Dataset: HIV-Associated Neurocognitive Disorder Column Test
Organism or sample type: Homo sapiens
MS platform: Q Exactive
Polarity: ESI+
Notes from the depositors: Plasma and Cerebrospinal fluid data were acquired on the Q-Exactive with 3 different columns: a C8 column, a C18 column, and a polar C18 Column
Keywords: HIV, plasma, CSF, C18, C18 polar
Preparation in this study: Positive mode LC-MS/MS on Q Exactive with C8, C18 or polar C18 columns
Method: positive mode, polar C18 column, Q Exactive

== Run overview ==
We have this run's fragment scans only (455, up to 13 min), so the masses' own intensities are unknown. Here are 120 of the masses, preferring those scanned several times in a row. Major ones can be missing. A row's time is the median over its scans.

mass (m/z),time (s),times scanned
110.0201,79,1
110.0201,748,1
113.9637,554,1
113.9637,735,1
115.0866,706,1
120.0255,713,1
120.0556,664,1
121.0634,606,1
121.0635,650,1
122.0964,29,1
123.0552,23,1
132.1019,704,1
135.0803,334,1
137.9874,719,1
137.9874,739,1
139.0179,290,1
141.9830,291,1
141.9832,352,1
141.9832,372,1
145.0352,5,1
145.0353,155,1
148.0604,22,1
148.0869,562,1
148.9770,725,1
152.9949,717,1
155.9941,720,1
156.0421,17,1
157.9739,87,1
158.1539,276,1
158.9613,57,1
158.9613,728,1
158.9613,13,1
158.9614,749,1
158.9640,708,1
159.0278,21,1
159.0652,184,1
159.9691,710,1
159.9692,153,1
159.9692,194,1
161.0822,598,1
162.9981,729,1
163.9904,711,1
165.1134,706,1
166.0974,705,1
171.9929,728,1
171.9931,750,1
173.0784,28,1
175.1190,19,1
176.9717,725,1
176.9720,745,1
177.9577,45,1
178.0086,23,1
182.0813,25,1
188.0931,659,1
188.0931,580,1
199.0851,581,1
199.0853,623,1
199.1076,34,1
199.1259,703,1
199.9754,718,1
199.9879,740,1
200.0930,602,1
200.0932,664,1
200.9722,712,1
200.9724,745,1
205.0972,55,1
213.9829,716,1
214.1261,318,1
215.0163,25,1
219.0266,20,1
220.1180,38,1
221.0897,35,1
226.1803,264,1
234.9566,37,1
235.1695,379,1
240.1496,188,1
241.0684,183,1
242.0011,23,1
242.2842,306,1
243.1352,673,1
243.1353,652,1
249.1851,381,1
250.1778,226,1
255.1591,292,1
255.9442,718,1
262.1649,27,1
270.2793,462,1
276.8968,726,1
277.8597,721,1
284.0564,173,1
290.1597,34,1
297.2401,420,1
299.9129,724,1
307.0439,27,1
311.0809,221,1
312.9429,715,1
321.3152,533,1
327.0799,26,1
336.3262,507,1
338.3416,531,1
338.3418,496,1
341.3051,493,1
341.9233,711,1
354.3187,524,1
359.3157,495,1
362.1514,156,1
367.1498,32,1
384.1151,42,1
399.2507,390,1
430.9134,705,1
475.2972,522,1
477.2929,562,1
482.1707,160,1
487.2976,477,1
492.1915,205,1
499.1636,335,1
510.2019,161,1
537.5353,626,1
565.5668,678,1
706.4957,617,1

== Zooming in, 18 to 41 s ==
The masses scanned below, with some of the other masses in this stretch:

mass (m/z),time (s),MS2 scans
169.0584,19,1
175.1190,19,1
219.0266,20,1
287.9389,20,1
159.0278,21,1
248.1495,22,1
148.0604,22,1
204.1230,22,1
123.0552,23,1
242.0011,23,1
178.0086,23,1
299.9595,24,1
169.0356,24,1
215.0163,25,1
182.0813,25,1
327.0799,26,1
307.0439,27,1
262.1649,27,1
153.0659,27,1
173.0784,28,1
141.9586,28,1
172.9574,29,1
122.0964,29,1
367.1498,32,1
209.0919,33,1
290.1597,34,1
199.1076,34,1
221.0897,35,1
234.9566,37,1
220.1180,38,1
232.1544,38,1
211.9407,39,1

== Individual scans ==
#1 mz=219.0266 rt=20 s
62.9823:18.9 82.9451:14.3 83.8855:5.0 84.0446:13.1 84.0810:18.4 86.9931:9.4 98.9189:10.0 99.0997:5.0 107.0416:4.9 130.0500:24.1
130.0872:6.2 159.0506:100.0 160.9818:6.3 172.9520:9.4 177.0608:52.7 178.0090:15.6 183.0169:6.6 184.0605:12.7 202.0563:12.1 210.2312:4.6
Fragments with one fitting formula: 130.0500 C5H8NO3+, 84.0446 C4H6NO+.

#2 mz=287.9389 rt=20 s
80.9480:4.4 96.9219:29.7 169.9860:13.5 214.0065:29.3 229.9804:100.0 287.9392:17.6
Reads as inorganic or metal-containing ion.

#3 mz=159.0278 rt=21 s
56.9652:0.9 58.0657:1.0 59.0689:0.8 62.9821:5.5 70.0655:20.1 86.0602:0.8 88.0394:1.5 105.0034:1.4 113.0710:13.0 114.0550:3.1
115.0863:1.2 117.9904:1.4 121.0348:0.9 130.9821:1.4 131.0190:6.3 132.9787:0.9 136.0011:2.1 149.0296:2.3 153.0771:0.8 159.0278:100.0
Unassigned.

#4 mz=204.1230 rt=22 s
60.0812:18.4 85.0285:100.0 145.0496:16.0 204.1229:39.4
The ion is C9H18NO4+.
Peaks:
- 60.0812 = C3H10N+ (loss of C6H8O4)
- 85.0285 = C4H5O2+ (loss of C5H13NO2)
- 145.0496 = C6H9O4+ (loss of C3H9N)
- 204.1229 = precursor

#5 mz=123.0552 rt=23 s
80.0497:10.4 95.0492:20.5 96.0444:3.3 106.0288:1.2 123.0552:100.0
The ion is C6H7N2O+.

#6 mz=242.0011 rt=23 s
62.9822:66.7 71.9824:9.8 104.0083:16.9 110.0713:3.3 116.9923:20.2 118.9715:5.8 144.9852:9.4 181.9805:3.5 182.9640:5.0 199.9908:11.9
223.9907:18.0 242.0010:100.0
Precursor loses H2O to 223.9907, C2H2O to 199.9908.

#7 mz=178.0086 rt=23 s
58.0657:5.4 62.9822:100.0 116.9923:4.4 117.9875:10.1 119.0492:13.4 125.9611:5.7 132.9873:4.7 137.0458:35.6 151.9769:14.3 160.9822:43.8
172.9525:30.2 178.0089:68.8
Reads as inorganic or metal-containing ion.

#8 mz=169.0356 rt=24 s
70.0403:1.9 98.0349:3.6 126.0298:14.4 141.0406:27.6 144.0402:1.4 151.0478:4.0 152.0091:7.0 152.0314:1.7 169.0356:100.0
Neutral formula C5H4N4O3 ([M+H]+); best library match Uric acid, SMILES c1(=O)[nH]c(=O)c2[nH]c(=O)[nH]c2[nH]1.
Peaks:
- 98.0349 = C3H4N3O+ (loss of C2HNO2)
- 126.0298 = C4H4N3O2+ (loss of HNCO)
- 141.0406 = C4H5N4O2+ (loss of CO)
- 169.0356 = precursor

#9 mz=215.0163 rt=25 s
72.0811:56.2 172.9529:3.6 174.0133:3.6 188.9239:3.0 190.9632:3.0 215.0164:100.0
Ion formula probably C6H8NaO7+. A better scan would help confirm this.

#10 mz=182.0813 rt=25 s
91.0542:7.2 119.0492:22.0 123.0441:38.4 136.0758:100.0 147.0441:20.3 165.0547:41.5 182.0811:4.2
Level 2: Tyrosine | C9H11NO3 | [M+H]+ | NC(Cc1ccc(O)cc1)C(=O)O.
Peaks:
- 91.0542 = C7H7+ (loss of C2H5NO3)
- 119.0492 = C8H7O+ (loss of CH5NO2)
- 123.0441 = C7H7O2+ (loss of C2H5NO)
- 136.0758 = C8H10NO+ (loss of CH2O2)
- 147.0441 = C9H7O2+ (loss of H2O + NH3)
- 165.0547 = C9H9O3+ (loss of NH3)
- 182.0811 = precursor

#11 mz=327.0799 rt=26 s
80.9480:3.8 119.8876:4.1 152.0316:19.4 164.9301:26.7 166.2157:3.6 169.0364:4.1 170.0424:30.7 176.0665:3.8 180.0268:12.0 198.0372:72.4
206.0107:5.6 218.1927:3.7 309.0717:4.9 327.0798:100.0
Likely spaglumic acid, CC(=O)NC(CC(=O)O)C(=O)NC(CCC(=O)O)C(=O)O or a close isomer (C11H16N2O8, [M+Na]+). Likely class: Carboxylic acids and derivatives.
Peaks:
- 152.0316 = C5H7NNaO3+ (loss of C6H9NO5)
- 170.0424 = C5H9NNaO4+ (loss of C6H7NO4)
- 180.0268 = C6H7NNaO4+ (loss of C5H9NO4)
- 198.0372 = C6H9NNaO5+ (loss of C5H7NO3)
- 327.0798 = precursor

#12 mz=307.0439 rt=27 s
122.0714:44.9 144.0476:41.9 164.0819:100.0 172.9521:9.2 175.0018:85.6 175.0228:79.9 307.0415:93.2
Precursor loses C5H8O4 to 175.0018. Fragments with one fitting formula: 122.0714 C6H8N3+. Ranked ion formulas (unconfirmed): C8H12N4O7P+, score 0.46.

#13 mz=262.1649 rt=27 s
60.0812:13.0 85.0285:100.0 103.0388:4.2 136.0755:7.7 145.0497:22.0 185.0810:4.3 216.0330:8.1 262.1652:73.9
[M+H]+ of CAR 5:0;O, C12H23NO5 (rule-based lipid annotation). Only the carbons, unsaturation and extra oxygens of the chain are known.
Peaks:
- 60.0812 = C3H10N+
- 85.0285 = C4H5O2+ (loss of C8H19NO3)
- 103.0388 = C4H7O3+ (loss of C8H17NO2)
- 136.0755 = C8H10NO+
- 145.0497 = C6H9O4+ (loss of C6H15NO)
- 185.0810 = C9H13O4+
- 262.1652 = precursor

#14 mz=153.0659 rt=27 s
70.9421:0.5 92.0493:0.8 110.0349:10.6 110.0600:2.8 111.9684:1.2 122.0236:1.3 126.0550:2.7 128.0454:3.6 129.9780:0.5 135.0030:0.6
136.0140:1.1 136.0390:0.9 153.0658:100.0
The ion is C7H9N2O2+.

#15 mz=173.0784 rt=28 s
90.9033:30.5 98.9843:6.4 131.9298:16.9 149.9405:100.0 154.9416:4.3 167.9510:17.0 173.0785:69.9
Ion formula probably C6H14NaO4+. Some main peaks are unassigned, so the spectrum may be mixed.

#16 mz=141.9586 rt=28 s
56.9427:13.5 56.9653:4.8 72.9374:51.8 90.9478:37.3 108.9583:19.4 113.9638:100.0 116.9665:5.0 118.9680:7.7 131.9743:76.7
Reads as inorganic or metal-containing ion.

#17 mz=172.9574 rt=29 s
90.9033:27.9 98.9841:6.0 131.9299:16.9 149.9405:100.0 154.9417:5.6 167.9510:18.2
Reads as inorganic or metal-containing ion.

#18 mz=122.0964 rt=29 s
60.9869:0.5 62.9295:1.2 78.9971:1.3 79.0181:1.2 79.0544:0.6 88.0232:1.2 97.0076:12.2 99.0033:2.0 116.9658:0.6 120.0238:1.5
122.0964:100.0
Ion formula probably C8H12N+.

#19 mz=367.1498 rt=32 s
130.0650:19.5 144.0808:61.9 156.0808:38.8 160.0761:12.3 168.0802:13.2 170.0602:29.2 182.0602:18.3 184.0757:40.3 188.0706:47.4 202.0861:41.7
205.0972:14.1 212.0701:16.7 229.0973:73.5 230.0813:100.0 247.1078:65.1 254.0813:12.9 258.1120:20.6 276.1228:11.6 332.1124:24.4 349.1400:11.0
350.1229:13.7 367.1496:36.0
Precursor loses NH3 to 350.1229, H2O to 349.1400, H2O + NH3 to 332.1124, C6H10O5 to 205.0972. Ranked ion formulas (unconfirmed): C17H23N2O7+, score 0.92. If right, neutral C17H22N2O7, [M+H]+. If C17H23N2O7+: fragments: 350.1229 C17H20NO7+, 349.1400 C17H21N2O6+, 332.1124 C17H18NO6+, 276.1228 C15H18NO4+, 258.1120 C15H16NO3+, 254.0813 C15H12NO3+, 247.1078 C13H15N2O3+, 230.0813 C13H12NO3+, 229.0973 C13H13N2O2+, 205.0972 C11H13N2O2+, 202.0861 C12H12NO2+, 188.0706 C11H10NO2+, 184.0757 C12H10NO+, 182.0602 C12H8NO+, 170.0602 C11H8NO+, 168.0802 C12H10N+, 160.0761 C10H10NO+, 156.0808 C11H10N+, 144.0808 C10H10N+, 130.0650 C9H8N+.

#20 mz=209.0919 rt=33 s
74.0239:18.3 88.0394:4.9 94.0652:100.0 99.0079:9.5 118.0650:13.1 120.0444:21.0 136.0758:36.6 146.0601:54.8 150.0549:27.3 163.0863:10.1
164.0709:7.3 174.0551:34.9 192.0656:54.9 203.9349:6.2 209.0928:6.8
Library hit: Kynurenine; C10H12N2O3; [M+H]+; Nc1ccccc1C(=O)CC(N)C(=O)O.
Peaks:
- 74.0239 = C2H4NO2+ (loss of C8H9NO)
- 88.0394 = C3H6NO2+ (loss of C7H7NO)
- 94.0652 = C6H8N+ (*c1ccccc1N)
- 99.0079 = C4H3O3+ (loss of C6H10N2)
- 118.0650 = C8H8N+ (loss of C2H5NO3)
- 120.0444 = C7H6NO+ (*C(=O)c1ccccc1N)
- 136.0758 = C8H10NO+ (*CC(=O)c1ccccc1N)
- 146.0601 = C9H8NO+ (loss of CH5NO2)
- 150.0549 = C8H8NO2+ (loss of C2H5NO)
- 163.0863 = C9H11N2O+ (loss of CH2O2)
- 164.0709 = C9H10NO2+ (loss of CH3NO)
- 174.0551 = C10H8NO2+ (loss of H2O + NH3)
- 192.0656 = C10H10NO3+ (loss of NH3)
- 209.0928 = precursor

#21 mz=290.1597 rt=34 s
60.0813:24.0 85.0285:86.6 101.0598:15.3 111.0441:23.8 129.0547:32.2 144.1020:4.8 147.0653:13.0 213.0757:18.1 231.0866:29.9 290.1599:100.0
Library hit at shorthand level: CAR 6:1;O2 | C13H23NO6 | [M+H]+.
Peaks:
- 60.0813 = C3H10N+
- 85.0285 = C4H5O2+
- 101.0598 = C5H9O2+ (loss of C8H15NO4)
- 111.0441 = C6H7O2+ (loss of C7H17NO4)
- 129.0547 = C6H9O3+ (loss of C7H15NO3)
- 144.1020 = C7H14NO2+ (loss of C6H10O4)
- 213.0757 = C10H13O5+
- 231.0866 = C10H15O6+ (loss of C3H9N)
- 290.1599 = precursor

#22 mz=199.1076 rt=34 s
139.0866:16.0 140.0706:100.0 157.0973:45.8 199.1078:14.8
C9H15N2O3+; most likely C9H14N2O3 as [M+H]+. No structure assigned.
Peaks:
- 139.0866 = C7H11N2O+ (loss of C2H4O2)
- 140.0706 = C7H10NO2+ (loss of C2H5NO)
- 157.0973 = C7H13N2O2+ (loss of C2H2O)
- 199.1078 = precursor

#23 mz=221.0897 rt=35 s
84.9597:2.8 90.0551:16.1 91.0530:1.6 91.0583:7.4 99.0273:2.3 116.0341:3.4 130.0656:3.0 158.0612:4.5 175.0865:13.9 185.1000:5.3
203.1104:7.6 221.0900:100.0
Comes out with scan 22, and the two masses fit one molecule, C9H14N2O3, as [M+H]+ there and [M+Na]+ here. So this ion is probably C9H14N2NaO3+.

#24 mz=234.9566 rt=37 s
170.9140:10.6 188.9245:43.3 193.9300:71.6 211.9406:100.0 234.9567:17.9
Reads as inorganic or metal-containing ion.

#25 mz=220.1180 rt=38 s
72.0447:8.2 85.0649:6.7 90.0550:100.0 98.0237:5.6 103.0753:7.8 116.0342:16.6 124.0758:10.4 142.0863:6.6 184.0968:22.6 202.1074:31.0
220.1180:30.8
[M+H]+ of pantothenic acid (C9H17NO5); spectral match. CC(C)(CO)C(O)C(=O)NCCC(=O)O.
Peaks:
- 72.0447 = C3H6NO+ (loss of C6H12O4)
- 85.0649 = C5H9O+ (loss of C4H9NO4)
- 90.0550 = C3H8NO2+ (loss of C6H10O3)
- 98.0237 = C4H4NO2+
- 103.0753 = C5H11O2+ (*C(O)C(C)(C)CO)
- 116.0342 = C4H6NO3+ (*C(=O)NCCC(=O)O)
- 124.0758 = C7H10NO+
- 142.0863 = C7H12NO2+ (loss of C2H6O3)
- 184.0968 = C9H14NO3+ (loss of 2 H2O)
- 202.1074 = C9H16NO4+ (loss of H2O)
- 220.1180 = precursor

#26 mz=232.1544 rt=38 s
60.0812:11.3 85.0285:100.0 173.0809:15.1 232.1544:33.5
Lipid CAR 4:0 (C11H22NO4, [M]+), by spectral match.
Peaks:
- 60.0812 = C3H10N+ (loss of C8H12O4)
- 85.0285 = C4H5O2+ (loss of C7H17NO2)
- 173.0809 = C8H13O4+ (loss of C3H9N)
- 232.1544 = precursor

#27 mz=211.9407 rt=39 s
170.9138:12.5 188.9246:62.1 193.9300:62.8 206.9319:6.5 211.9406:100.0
Reads as inorganic or metal-containing ion.

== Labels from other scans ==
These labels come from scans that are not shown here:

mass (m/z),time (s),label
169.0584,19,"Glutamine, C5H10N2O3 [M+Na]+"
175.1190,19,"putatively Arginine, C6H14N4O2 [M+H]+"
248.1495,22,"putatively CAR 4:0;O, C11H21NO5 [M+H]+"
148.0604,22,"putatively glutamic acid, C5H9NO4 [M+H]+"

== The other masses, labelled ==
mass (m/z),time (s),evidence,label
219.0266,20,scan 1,no label
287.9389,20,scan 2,probably an inorganic or metal-containing ion
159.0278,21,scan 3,no label
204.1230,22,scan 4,C9H18NO4+
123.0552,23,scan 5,probably C6H7N2O+
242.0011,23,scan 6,no label
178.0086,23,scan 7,probably an inorganic or metal-containing ion
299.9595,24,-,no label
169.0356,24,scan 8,"putatively Uric acid, C5H4N4O3 [M+H]+"
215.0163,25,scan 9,tentatively C6H8NaO7+
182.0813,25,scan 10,"putatively Tyrosine, C9H11NO3 [M+H]+"
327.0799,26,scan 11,"likely spaglumic acid or an isomer, C11H16N2O8 [M+Na]+"
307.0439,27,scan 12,no label
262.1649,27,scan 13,"CAR 5:0;O, C12H23NO5 [M+H]+"
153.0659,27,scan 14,probably C7H9N2O2+
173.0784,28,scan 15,tentatively C6H14NaO4+ (the spectrum may be mixed)
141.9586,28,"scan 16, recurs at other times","probably an inorganic or metal-containing ion (perhaps background, or a peak's tail)"
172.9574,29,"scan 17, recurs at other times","probably an inorganic or metal-containing ion (perhaps background, or a peak's tail)"
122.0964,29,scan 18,tentatively C8H12N+
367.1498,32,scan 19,no label
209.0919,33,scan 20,"putatively Kynurenine, C10H12N2O3 [M+H]+"
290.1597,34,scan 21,"putatively CAR 6:1;O2, C13H23NO6 [M+H]+"
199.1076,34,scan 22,probably C9H14N2O3 [M+H]+
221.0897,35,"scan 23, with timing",probably [M+Na]+ of the molecule that gives 199.1076 (C9H14N2O3)
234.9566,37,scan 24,probably an inorganic or metal-containing ion
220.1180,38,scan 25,"putatively pantothenic acid, C9H17NO5 [M+H]+"
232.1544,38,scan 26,"putatively CAR 4:0, C11H22NO4 [M]+"
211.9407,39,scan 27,probably an inorganic or metal-containing ion

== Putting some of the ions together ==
- At 34 s, 2 masses probably come from one molecule, C9H14N2O3: 199.1076 [M+H]+ and 221.0897 [M+Na]+.